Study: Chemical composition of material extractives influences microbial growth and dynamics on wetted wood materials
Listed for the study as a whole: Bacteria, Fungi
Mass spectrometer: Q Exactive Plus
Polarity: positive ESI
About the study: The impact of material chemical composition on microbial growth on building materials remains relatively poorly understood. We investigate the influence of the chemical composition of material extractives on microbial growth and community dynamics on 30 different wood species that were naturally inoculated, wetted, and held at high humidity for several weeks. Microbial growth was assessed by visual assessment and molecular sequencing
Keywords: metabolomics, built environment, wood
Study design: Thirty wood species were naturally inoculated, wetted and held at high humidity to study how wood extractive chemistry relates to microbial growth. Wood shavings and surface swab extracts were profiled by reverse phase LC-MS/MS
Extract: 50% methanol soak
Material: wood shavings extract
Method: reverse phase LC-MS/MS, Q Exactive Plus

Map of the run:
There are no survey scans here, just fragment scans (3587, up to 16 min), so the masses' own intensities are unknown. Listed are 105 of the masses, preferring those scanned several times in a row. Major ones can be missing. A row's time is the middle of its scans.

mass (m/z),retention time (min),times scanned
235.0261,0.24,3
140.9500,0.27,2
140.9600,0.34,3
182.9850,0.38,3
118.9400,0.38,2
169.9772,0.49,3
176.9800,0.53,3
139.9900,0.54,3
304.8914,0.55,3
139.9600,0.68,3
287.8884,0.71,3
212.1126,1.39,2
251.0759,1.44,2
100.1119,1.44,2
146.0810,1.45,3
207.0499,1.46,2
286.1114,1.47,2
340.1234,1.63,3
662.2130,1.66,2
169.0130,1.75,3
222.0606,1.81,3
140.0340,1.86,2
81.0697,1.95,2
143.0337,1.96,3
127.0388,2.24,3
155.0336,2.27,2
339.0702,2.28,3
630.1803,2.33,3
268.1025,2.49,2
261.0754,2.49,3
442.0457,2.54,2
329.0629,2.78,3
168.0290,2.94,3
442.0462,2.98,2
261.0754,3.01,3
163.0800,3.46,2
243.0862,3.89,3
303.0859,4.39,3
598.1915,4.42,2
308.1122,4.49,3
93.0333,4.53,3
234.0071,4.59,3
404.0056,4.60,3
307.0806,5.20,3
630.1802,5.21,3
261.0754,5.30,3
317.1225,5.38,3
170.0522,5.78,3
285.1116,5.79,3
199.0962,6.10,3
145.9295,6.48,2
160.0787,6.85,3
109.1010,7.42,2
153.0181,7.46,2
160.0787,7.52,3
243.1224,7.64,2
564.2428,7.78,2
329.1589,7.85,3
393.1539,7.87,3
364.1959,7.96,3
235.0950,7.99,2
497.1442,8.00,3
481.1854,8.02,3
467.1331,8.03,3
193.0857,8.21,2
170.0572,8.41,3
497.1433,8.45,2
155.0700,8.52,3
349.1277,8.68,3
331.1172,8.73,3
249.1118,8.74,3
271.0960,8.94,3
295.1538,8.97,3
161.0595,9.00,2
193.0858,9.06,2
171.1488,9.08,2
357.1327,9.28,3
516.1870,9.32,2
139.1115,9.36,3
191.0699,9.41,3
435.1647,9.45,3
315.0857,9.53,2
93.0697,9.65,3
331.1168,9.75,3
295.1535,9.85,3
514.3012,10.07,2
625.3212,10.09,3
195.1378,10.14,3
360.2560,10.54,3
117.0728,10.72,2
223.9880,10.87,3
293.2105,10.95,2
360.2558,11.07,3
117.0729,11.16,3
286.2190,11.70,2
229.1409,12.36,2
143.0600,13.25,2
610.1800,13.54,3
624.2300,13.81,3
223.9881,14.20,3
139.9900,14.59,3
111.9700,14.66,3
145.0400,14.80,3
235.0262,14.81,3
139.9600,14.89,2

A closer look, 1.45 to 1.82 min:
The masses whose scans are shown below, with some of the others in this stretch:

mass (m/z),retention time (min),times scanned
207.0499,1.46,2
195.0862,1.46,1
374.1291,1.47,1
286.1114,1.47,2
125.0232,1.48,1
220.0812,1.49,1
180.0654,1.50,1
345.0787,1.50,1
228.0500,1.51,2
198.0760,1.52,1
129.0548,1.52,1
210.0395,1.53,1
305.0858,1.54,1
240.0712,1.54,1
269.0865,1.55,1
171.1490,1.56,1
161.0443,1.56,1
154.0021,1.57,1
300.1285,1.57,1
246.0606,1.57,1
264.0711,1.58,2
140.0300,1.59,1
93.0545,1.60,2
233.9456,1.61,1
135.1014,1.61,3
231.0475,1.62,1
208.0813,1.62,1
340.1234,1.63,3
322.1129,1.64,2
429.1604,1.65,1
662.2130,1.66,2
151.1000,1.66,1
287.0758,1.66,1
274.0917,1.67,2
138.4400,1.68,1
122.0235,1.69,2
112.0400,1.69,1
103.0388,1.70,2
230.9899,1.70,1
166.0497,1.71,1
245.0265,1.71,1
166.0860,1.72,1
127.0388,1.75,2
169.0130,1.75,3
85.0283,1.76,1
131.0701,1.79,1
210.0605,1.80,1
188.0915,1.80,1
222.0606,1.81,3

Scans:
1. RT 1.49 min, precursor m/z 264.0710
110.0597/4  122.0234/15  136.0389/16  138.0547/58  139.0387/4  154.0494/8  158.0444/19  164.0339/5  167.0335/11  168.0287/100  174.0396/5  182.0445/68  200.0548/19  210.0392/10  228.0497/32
Ion formula C9H14NO8+; adduct and structure open. Confidence 0.99. Likely class: Carboxylic acids and derivatives.
Peak assignments:
110.0597 C6H8NO+
122.0234 C6H4NO2+
136.0389 C7H6NO2+
138.0547 C7H8NO2+
139.0387 C7H7O3+
154.0494 C7H8NO3+
158.0444 C6H8NO4+
164.0339 C8H6NO3+
167.0335 C8H7O4+
168.0287 C7H6NO4+
174.0396 C6H8NO5+ (C3H6O3 lost)
182.0445 C8H8NO4+
200.0548 C8H10NO5+ (CH2O2 + H2O lost)
210.0392 C9H8NO5+ (3 H2O lost)
228.0497 C9H10NO6+ (2 H2O lost)

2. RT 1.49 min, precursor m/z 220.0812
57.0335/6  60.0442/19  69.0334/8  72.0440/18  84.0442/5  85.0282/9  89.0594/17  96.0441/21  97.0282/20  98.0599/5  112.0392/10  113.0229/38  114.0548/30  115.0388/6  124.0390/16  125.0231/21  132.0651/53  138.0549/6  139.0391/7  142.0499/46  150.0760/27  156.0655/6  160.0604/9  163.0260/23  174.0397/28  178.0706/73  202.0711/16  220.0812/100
Ion formula C8H14NO6+; adduct and structure open. Confidence 1.00.
Chance of each structure:
N-acetyl-glucosaminic acid, CC(=O)NC(C(=O)O)C(O)C(O)C(O)CO as [M+H-H2O]+, p=0.09
CC(=O)NC1C(=O)OC(CO)C(O)C1O as [M+H]+, p=0.09
something else, p=0.82
Peak assignments:
57.0335 C3H5O+
60.0442 C2H6NO+
69.0334 C4H5O+
72.0440 C3H6NO+
84.0442 C4H6NO+
85.0282 C4H5O2+
89.0594 C4H9O2+
96.0441 C5H6NO+
97.0282 C5H5O2+
98.0599 C5H8NO+
112.0392 C5H6NO2+
113.0229 C5H5O3+
114.0548 C5H8NO2+
115.0388 C5H7O3+
124.0390 C6H6NO2+
125.0231 C6H5O3+
132.0651 C5H10NO3+ (C3H4O3 lost)
138.0549 C7H8NO2+
139.0391 C7H7O3+
142.0499 C6H8NO3+ (C2H6O3 lost)
150.0760 C5H12NO4+ (C3H2O2 lost)
156.0655 C7H10NO3+ (CH2O2 + H2O lost)
160.0604 C6H10NO4+ (C2H4O2 lost)
174.0397 C6H8NO5+ (C2H6O lost)
178.0706 C6H12NO5+ (C2H2O lost)
202.0711 C8H12NO5+ (H2O lost)
220.0812 C8H14NO6+ precursor

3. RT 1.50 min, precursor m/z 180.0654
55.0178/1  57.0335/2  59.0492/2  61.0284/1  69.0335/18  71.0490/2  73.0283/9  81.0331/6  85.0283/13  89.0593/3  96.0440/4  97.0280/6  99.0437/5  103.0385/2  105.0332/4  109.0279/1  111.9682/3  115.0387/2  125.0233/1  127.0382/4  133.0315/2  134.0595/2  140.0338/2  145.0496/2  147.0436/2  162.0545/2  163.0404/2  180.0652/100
Ion formula C9H10NO3+; adduct and structure open. Confidence 0.99.
Chance of each structure for C9H9NO3 [M+H]+:
O=C(O)CCC(=O)c1cccnc1, p=0.10
Adrenochrome, CN1CC(O)C2=CC(=O)C(=O)C=C21, p=0.06
something else, p=0.84
Peak assignments:
55.0178 C3H3O+
57.0335 C3H5O+
59.0492 C3H7O+
61.0284 C2H5O2+
69.0335 C4H5O+
71.0490 C4H7O+
73.0283 C3H5O2+
81.0331 C5H5O+ (C4H5NO2 lost)
85.0283 C4H5O2+ (C5H5NO lost)
96.0440 C5H6NO+ (C4H4O2 lost)
97.0280 C5H5O2+ (C4H5NO lost)
99.0437 C5H7O2+ (C4H3NO lost)
103.0385 C4H7O3+ (C5H3N lost)
105.0332 C7H5O+ (C2H5NO2 lost)
109.0279 C6H5O2+ (C3H5NO lost)
115.0387 C5H7O3+ (C4H3N lost)
125.0233 C6H5O3+ (C3H5N lost)
127.0382 C6H7O3+ (C3H3N lost)
134.0595 C8H8NO+ (CH2O2 lost)
140.0338 C6H6NO3+ (C3H4 lost)
162.0545 C9H8NO2+ (H2O lost)
180.0652 C9H10NO3+ precursor

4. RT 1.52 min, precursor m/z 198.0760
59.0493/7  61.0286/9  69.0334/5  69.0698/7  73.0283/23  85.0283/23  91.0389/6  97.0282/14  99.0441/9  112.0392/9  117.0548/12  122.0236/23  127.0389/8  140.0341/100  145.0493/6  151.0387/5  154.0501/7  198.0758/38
Ion C9H12NO4+, likely [M+H]+ of C9H11NO4; structure open. Confidence 0.95. Likely class: Pyridines and derivatives.
Peak assignments:
59.0493 C3H7O+
61.0286 C2H5O2+
69.0334 C4H5O+
69.0698 C5H9+
73.0283 C3H5O2+
85.0283 C4H5O2+
91.0389 C3H7O3+
97.0282 C5H5O2+
99.0441 C5H7O2+ (C4H5NO2 lost)
112.0392 C5H6NO2+ (C4H6O2 lost)
117.0548 C5H9O3+ (C4H3NO lost)
122.0236 C6H4NO2+ (C3H8O2 lost)
127.0389 C6H7O3+ (C3H5NO lost)
140.0341 C6H6NO3+ (C3H6O lost)
145.0493 C6H9O4+ (C3H3N lost)
151.0387 C8H7O3+ (CH5NO lost)
154.0501 C7H8NO3+ (C2H4O lost)
198.0758 C9H12NO4+ precursor

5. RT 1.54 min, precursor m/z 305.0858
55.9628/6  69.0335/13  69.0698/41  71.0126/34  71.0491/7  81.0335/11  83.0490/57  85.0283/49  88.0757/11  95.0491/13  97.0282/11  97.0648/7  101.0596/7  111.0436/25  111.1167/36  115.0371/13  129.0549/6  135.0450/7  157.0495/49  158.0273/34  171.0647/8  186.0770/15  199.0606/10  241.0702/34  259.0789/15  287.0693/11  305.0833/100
Losses from the precursor: CH2O2 + H2O to 241.0702, C6H8O6 to 129.0549. Low-mass fragments fit 157.0495 C7H9O4+, 129.0549 C6H9O3+, 111.0436 C6H7O2+, 101.0596 C5H9O2+, 97.0648 C6H9O+, 97.0282 C5H5O2+, 95.0491 C6H7O+, 88.0757 C4H10NO+, 85.0283 C4H5O2+, 83.0490 C5H7O+, 81.0335 C5H5O+, 71.0491 C4H7O+, 71.0126 C3H3O2+, 69.0698 C5H9+, 69.0335 C4H5O+. Formula: undetermined. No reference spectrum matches.

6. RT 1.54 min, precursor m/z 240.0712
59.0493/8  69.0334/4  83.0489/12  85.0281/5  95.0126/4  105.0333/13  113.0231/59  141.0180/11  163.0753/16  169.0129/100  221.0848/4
Ion C7H14NO8+, likely [M+NH4]+ of C7H10O8; structure open. Confidence 0.91.
Chance of each structure for C7H10O8 [M+NH4]+:
3,4,5-trihydroxyoxane-2,6-dicarboxylic acid, O=C(O)C1OC(C(=O)O)C(O)C(O)C1O, p=0.11
3-Deoxy-lyxo-heptulosaric acid, O=C(O)C1OC(O)(C(=O)O)CC(O)C1O, p=0.04
O=C(O)C1OC(O)C(O)C(O)C1C(=O)O (in silico), p=0.03
2,3,4-trihydroxy-6-oxoheptanedioic acid, O=C(O)C(=O)CC(O)C(O)C(O)C(=O)O, p=0.03
something else, p=0.79
Peak assignments:
59.0493 C3H7O+
69.0334 C4H5O+
83.0489 C5H7O+
85.0281 C4H5O2+
95.0126 C5H3O2+
113.0231 C5H5O3+
141.0180 C6H5O4+
169.0129 C7H5O5+

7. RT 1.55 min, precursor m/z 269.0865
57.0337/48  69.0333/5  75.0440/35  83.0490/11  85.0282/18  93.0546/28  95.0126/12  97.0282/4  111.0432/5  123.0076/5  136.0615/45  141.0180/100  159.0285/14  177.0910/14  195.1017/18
Ion C9H17O9+, likely [M+H]+ of C9H16O9; structure open. Confidence 0.98.
Chance of each structure for C9H16O9 [M+H]+:
O=C(O)C1OC(OCC(O)CO)C(O)C(O)C1O (in silico), p=0.06
O=C(O)C1OC(OC(CO)CO)C(O)C(O)C1O (in silico), p=0.05
something else, p=0.89
Peak assignments:
57.0337 C3H5O+
69.0333 C4H5O+
75.0440 C3H7O2+
83.0490 C5H7O+
85.0282 C4H5O2+
93.0546 C3H9O3+
95.0126 C5H3O2+
97.0282 C5H5O2+
111.0432 C6H7O2+
141.0180 C6H5O4+
159.0285 C6H7O5+

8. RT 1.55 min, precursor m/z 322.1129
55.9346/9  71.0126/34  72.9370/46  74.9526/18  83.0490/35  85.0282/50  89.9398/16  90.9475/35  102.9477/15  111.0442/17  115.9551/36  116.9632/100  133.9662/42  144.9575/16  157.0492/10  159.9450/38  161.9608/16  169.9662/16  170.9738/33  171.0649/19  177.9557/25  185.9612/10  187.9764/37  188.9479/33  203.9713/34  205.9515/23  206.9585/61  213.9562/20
Ion formula C12H20NO9+; adduct and structure open. A better scan would help confirm this. Much of the strong signal is not assigned to this ion.

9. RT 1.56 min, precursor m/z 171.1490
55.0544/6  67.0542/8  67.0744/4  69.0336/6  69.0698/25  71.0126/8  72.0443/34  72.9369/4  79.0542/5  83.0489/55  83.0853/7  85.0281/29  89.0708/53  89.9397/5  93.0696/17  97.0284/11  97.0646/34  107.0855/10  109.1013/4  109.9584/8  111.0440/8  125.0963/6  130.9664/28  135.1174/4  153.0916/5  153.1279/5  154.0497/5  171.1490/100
Ion C9H19N2O+, likely [M+H]+ of C9H18N2O; structure open. Confidence 0.96.
Peak assignments:
55.0544 C4H7+
67.0542 C5H7+
69.0336 C4H5O+
69.0698 C5H9+
72.0443 C3H6NO+ (C6H13N lost)
79.0542 C6H7+
83.0489 C5H7O+ (C4H12N2 lost)
83.0853 C6H11+ (C3H8N2O lost)
89.0708 C3H9N2O+ (C6H10 lost)
93.0696 C7H9+
97.0646 C6H9O+ (C3H10N2 lost)
107.0855 C8H11+
109.1013 C8H13+ (CH6N2O lost)
125.0963 C8H13O+ (CH6N2 lost)
171.1490 C9H19N2O+ precursor

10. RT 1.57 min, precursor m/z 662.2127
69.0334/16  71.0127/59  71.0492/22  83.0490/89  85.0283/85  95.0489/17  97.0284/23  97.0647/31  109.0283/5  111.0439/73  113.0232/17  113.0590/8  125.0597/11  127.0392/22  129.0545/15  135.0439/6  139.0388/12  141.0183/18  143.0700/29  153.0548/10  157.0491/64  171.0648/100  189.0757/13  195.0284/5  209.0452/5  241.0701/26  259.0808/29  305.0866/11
Ion C24H40NO20+, likely [M+NH4]+ of C24H36O20; structure open. Confidence 0.92. Likely class: Organooxygen compounds.
Peak assignments:
69.0334 C4H5O+
71.0127 C3H3O2+
71.0492 C4H7O+
83.0490 C5H7O+
85.0283 C4H5O2+
95.0489 C6H7O+
97.0284 C5H5O2+
97.0647 C6H9O+
109.0283 C6H5O2+
111.0439 C6H7O2+
113.0232 C5H5O3+
113.0590 C6H9O2+
125.0597 C7H9O2+
127.0392 C6H7O3+
129.0545 C6H9O3+
135.0439 C8H7O2+
139.0388 C7H7O3+
141.0183 C6H5O4+
143.0700 C7H11O3+
153.0548 C8H9O3+
157.0491 C7H9O4+
171.0648 C8H11O4+
189.0757 C8H13O5+
195.0284 C9H7O5+
241.0701 C11H13O6+
259.0808 C11H15O7+
305.0866 C12H17O9+

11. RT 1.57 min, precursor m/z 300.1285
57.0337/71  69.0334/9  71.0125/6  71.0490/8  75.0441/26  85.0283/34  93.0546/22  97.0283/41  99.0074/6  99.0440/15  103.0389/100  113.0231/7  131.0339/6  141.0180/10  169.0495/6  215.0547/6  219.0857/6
Ion C10H22NO9+, likely [M+NH4]+ of C10H18O9; structure open. Confidence 0.97.
Peak assignments:
57.0337 C3H5O+
69.0334 C4H5O+
71.0125 C3H3O2+
71.0490 C4H7O+
75.0441 C3H7O2+
85.0283 C4H5O2+
93.0546 C3H9O3+
97.0283 C5H5O2+
99.0074 C4H3O3+
99.0440 C5H7O2+
103.0389 C4H7O3+
113.0231 C5H5O3+
131.0339 C5H7O4+
141.0180 C6H5O4+
169.0495 C8H9O4+
215.0547 C9H11O6+
219.0857 C9H15O6+

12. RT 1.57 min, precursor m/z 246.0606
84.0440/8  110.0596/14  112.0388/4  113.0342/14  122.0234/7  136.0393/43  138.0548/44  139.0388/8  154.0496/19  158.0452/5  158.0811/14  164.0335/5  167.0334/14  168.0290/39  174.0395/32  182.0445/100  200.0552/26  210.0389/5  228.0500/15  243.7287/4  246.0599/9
Ion C9H12NO7+, likely [M+H]+ of C9H11NO7; structure open. Confidence 0.77. Likely class: Carboxylic acids and derivatives.
Peak assignments:
84.0440 C4H6NO+
110.0596 C6H8NO+
112.0388 C5H6NO2+
122.0234 C6H4NO2+
136.0393 C7H6NO2+
138.0548 C7H8NO2+
139.0388 C7H7O3+
154.0496 C7H8NO3+ (C2H4O4 lost)
158.0452 C6H8NO4+ (C3H4O3 lost)
158.0811 C7H12NO3+ (C2O4 lost)
164.0335 C8H6NO3+
167.0334 C8H7O4+ (CH5NO3 lost)
168.0290 C7H6NO4+ (C2H6O3 lost)
174.0395 C6H8NO5+ (C3H4O2 lost)
182.0445 C8H8NO4+ (CH2O2 + H2O lost)
200.0552 C8H10NO5+ (CH2O2 lost)
210.0389 C9H8NO5+ (2 H2O lost)
228.0500 C9H10NO6+ (H2O lost)
246.0599 C9H12NO7+ precursor

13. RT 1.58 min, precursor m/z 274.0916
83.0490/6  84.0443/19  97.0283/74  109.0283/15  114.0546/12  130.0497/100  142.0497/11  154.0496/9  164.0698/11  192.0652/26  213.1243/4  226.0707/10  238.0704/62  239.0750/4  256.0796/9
Ion formula C11H16NO7+; adduct and structure open. Confidence 0.99. Likely class: Carboxylic acids and derivatives.
Chance of each structure for C11H17NO8 [M+H-H2O]+:
N-Fructosyl pyroglutamate, O=C(O)C1CCC(=O)N1CC1(O)OC(CO)C(O)C1O, p=0.12
O=C(O)C1CCC(=O)N1CC1(O)OCC(O)C(O)C1O, p=0.07
O=C(CN1C(=O)CCC1C(=O)O)C(O)C(O)C(O)CO, p=0.04
something else, p=0.77
Peak assignments:
83.0490 C5H7O+
84.0443 C4H6NO+
97.0283 C5H5O2+
109.0283 C6H5O2+
114.0546 C5H8NO2+
130.0497 C5H8NO3+
142.0497 C6H8NO3+
154.0496 C7H8NO3+
164.0698 C9H10NO2+
192.0652 C10H10NO3+
226.0707 C10H12NO5+ (CH4O2 lost)
238.0704 C11H12NO5+ (2 H2O lost)

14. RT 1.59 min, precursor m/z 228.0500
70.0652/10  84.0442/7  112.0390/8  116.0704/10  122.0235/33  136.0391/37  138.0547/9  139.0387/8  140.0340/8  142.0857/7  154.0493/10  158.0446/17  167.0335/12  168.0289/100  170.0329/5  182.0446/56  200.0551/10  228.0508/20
Elutes with scan 12, and together they fit one molecule, C9H11NO7, as [M+H]+ there and [M+H-H2O]+ here. So this ion is probably C9H10NO6+.
Peak assignments:
84.0442 C4H6NO+
112.0390 C5H6NO2+
122.0235 C6H4NO2+
136.0391 C7H6NO2+ (C2H4O4 lost)
138.0547 C7H8NO2+ (C2H2O4 lost)
139.0387 C7H7O3+ (C2H3NO3 lost)
140.0340 C6H6NO3+ (C3H4O3 lost)
154.0493 C7H8NO3+ (C2H2O3 lost)
158.0446 C6H8NO4+ (C3H2O2 lost)
167.0335 C8H7O4+ (CH3NO2 lost)
168.0289 C7H6NO4+ (C2H4O2 lost)
182.0446 C8H8NO4+ (CH2O2 lost)
200.0551 C8H10NO5+ (CO lost)
228.0508 C9H10NO6+ precursor

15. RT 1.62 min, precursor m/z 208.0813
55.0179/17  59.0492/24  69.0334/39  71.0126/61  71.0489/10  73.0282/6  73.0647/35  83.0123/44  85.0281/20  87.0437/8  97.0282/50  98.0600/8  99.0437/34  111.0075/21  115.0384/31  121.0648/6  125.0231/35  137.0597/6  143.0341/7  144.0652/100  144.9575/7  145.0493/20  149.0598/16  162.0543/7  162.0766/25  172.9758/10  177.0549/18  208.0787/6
Ion formula C7H14NO6+; adduct and structure open. Confidence 0.99.
Peak assignments:
55.0179 C3H3O+
59.0492 C3H7O+
69.0334 C4H5O+
71.0126 C3H3O2+
71.0489 C4H7O+
73.0282 C3H5O2+
73.0647 C4H9O+
83.0123 C4H3O2+
85.0281 C4H5O2+
87.0437 C4H7O2+
97.0282 C5H5O2+
99.0437 C5H7O2+
111.0075 C5H3O3+
115.0384 C5H7O3+ (C2H7NO3 lost)
125.0231 C6H5O3+
143.0341 C6H7O4+
145.0493 C6H9O4+ (CH5NO2 lost)
162.0766 C6H12NO4+ (CH2O2 lost)

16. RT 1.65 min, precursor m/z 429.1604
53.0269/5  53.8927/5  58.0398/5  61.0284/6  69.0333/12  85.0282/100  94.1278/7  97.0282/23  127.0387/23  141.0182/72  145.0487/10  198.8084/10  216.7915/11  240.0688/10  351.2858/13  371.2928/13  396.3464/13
Tentative composition C16H29O13+. Confidence 0.90.
Peak assignments:
61.0284 C2H5O2+
69.0333 C4H5O+
85.0282 C4H5O2+
97.0282 C5H5O2+
127.0387 C6H7O3+
141.0182 C6H5O4+
145.0487 C6H9O4+

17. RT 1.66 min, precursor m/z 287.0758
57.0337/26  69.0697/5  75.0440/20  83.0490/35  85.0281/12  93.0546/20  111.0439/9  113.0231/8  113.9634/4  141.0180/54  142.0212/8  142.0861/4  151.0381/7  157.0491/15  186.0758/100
Losses from the precursor: C6H10O4 to 141.0180. Low-mass fragments fit 141.0180 C6H5O4+, 113.0231 C5H5O3+, 111.0439 C6H7O2+, 93.0546 C3H9O3+, 85.0281 C4H5O2+, 83.0490 C5H7O+, 75.0440 C3H7O2+, 57.0337 C3H5O+. Formula: undetermined. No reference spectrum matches.

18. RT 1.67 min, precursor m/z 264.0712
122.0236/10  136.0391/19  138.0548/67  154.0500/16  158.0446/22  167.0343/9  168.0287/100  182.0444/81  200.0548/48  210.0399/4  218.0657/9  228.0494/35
Ion C9H14NO8+, likely [M+H]+ of C9H13NO8; structure open. Confidence 0.98. Likely class: Carboxylic acids and derivatives.
Peak assignments:
122.0236 C6H4NO2+
136.0391 C7H6NO2+
138.0548 C7H8NO2+
154.0500 C7H8NO3+
158.0446 C6H8NO4+
167.0343 C8H7O4+
168.0287 C7H6NO4+
182.0444 C8H8NO4+
200.0548 C8H10NO5+ (CH2O2 + H2O lost)
210.0399 C9H8NO5+ (3 H2O lost)
218.0657 C8H12NO6+ (CH2O2 lost)
228.0494 C9H10NO6+ (2 H2O lost)

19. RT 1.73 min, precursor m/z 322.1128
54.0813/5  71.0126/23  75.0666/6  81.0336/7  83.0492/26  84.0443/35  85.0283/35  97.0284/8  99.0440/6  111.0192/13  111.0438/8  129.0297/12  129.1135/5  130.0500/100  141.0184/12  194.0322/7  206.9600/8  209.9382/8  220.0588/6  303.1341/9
Ion formula C12H20NO9+; adduct and structure open. Confidence 0.95.
Chance of each structure for C12H19NO9 [M+H]+:
O=C(O)CCC(NC(=O)C1(O)CC(O)C(O)C(O)C1)C(=O)O, p=0.14
O=C(O)C1CCC(=O)N1CC1(O)OC(CO)C(O)C(O)C1O, p=0.06
NC(CCC(=O)OC1CC(O)(C(=O)O)CC(O)C1O)C(=O)O (in silico), p=0.04
something else, p=0.76
Peak assignments:
71.0126 C3H3O2+
81.0336 C5H5O+
83.0492 C5H7O+
84.0443 C4H6NO+
85.0283 C4H5O2+
97.0284 C5H5O2+
99.0440 C5H7O2+
111.0438 C6H7O2+
130.0500 C5H8NO3+
141.0184 C6H5O4+

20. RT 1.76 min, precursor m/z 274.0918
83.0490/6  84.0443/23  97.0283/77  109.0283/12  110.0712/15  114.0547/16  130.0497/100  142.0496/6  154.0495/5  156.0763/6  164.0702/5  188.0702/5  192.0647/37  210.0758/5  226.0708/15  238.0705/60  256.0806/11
Ion formula C11H16NO7+; adduct and structure open. Confidence 0.99. Likely class: Carboxylic acids and derivatives.
Chance of each structure for C11H17NO8 [M+H-H2O]+:
N-Fructosyl pyroglutamate, O=C(O)C1CCC(=O)N1CC1(O)OC(CO)C(O)C1O, p=0.12
O=C(O)C1CCC(=O)N1CC1(O)OCC(O)C(O)C1O, p=0.07
O=C(CN1C(=O)CCC1C(=O)O)C(O)C(O)C(O)CO, p=0.04
something else, p=0.77
Peak assignments:
83.0490 C5H7O+
84.0443 C4H6NO+
97.0283 C5H5O2+
109.0283 C6H5O2+
114.0547 C5H8NO2+
130.0497 C5H8NO3+
142.0496 C6H8NO3+
154.0495 C7H8NO3+
164.0702 C9H10NO2+
192.0647 C10H10NO3+
210.0758 C10H12NO4+ (CH2O2 + H2O lost)
226.0708 C10H12NO5+ (CH4O2 lost)
238.0705 C11H12NO5+ (2 H2O lost)
256.0806 C11H14NO6+ (H2O lost)

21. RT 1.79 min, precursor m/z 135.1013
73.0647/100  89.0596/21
Ion formula C6H15O3+; adduct and structure open. Confidence 1.00. Likely class: Organooxygen compounds.
Peak assignments:
73.0647 C4H9O+ (C2H6O2 lost)
89.0596 C4H9O2+ (C2H6O lost)

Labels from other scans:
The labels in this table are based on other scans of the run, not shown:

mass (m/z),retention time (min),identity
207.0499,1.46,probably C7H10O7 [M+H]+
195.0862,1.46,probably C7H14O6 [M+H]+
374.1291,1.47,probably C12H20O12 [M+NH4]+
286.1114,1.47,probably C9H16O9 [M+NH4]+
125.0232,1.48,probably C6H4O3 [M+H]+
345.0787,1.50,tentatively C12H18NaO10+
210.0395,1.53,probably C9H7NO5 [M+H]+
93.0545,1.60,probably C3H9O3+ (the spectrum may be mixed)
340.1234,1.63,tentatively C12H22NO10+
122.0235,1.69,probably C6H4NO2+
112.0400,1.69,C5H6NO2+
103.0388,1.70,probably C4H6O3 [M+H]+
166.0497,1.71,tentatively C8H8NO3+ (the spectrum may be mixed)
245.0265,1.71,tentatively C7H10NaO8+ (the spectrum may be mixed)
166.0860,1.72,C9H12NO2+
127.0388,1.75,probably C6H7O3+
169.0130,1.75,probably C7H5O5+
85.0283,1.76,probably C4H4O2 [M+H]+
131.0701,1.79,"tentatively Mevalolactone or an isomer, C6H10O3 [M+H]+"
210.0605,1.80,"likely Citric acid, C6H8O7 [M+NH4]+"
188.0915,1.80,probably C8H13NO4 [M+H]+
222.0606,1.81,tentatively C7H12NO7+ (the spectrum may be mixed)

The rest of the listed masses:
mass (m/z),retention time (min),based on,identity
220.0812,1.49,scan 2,C8H14NO6+
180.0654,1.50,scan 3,C9H10NO3+
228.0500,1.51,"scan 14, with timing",probably [M+H-2H2O]+ of the molecule that gives 264.0711 (C9H13NO8)
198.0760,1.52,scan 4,probably C9H11NO4 [M+H]+
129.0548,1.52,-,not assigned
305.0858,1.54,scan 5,not assigned
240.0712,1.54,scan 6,probably C7H10O8 [M+NH4]+
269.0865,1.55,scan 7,probably C9H16O9 [M+H]+
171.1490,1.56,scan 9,probably C9H18N2O [M+H]+
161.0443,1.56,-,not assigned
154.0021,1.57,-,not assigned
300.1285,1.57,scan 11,probably C10H18O9 [M+NH4]+
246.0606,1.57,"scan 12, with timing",probably [M+H-H2O]+ of the molecule that gives 264.0711 (C9H13NO8)
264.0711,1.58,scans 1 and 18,probably C9H13NO8 [M+H]+
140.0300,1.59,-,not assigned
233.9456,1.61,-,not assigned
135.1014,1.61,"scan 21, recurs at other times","C6H15O3+ (perhaps background, or a peak's tail)"
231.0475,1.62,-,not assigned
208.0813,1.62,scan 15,C7H14NO6+
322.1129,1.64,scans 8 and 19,probably C12H20NO9+ (the spectrum may be mixed)
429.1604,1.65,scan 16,tentatively C16H29O13+
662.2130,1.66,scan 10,probably C24H36O20 [M+NH4]+
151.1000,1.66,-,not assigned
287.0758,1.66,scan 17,not assigned
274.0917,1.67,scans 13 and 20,C11H16NO7+
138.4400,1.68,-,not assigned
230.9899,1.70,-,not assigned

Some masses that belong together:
- At 1.58 min, 3 masses probably come from one molecule, C9H13NO8: 264.0711 [M+H]+, 246.0606 [M+H-H2O]+ and 228.0500 [M+H-2H2O]+.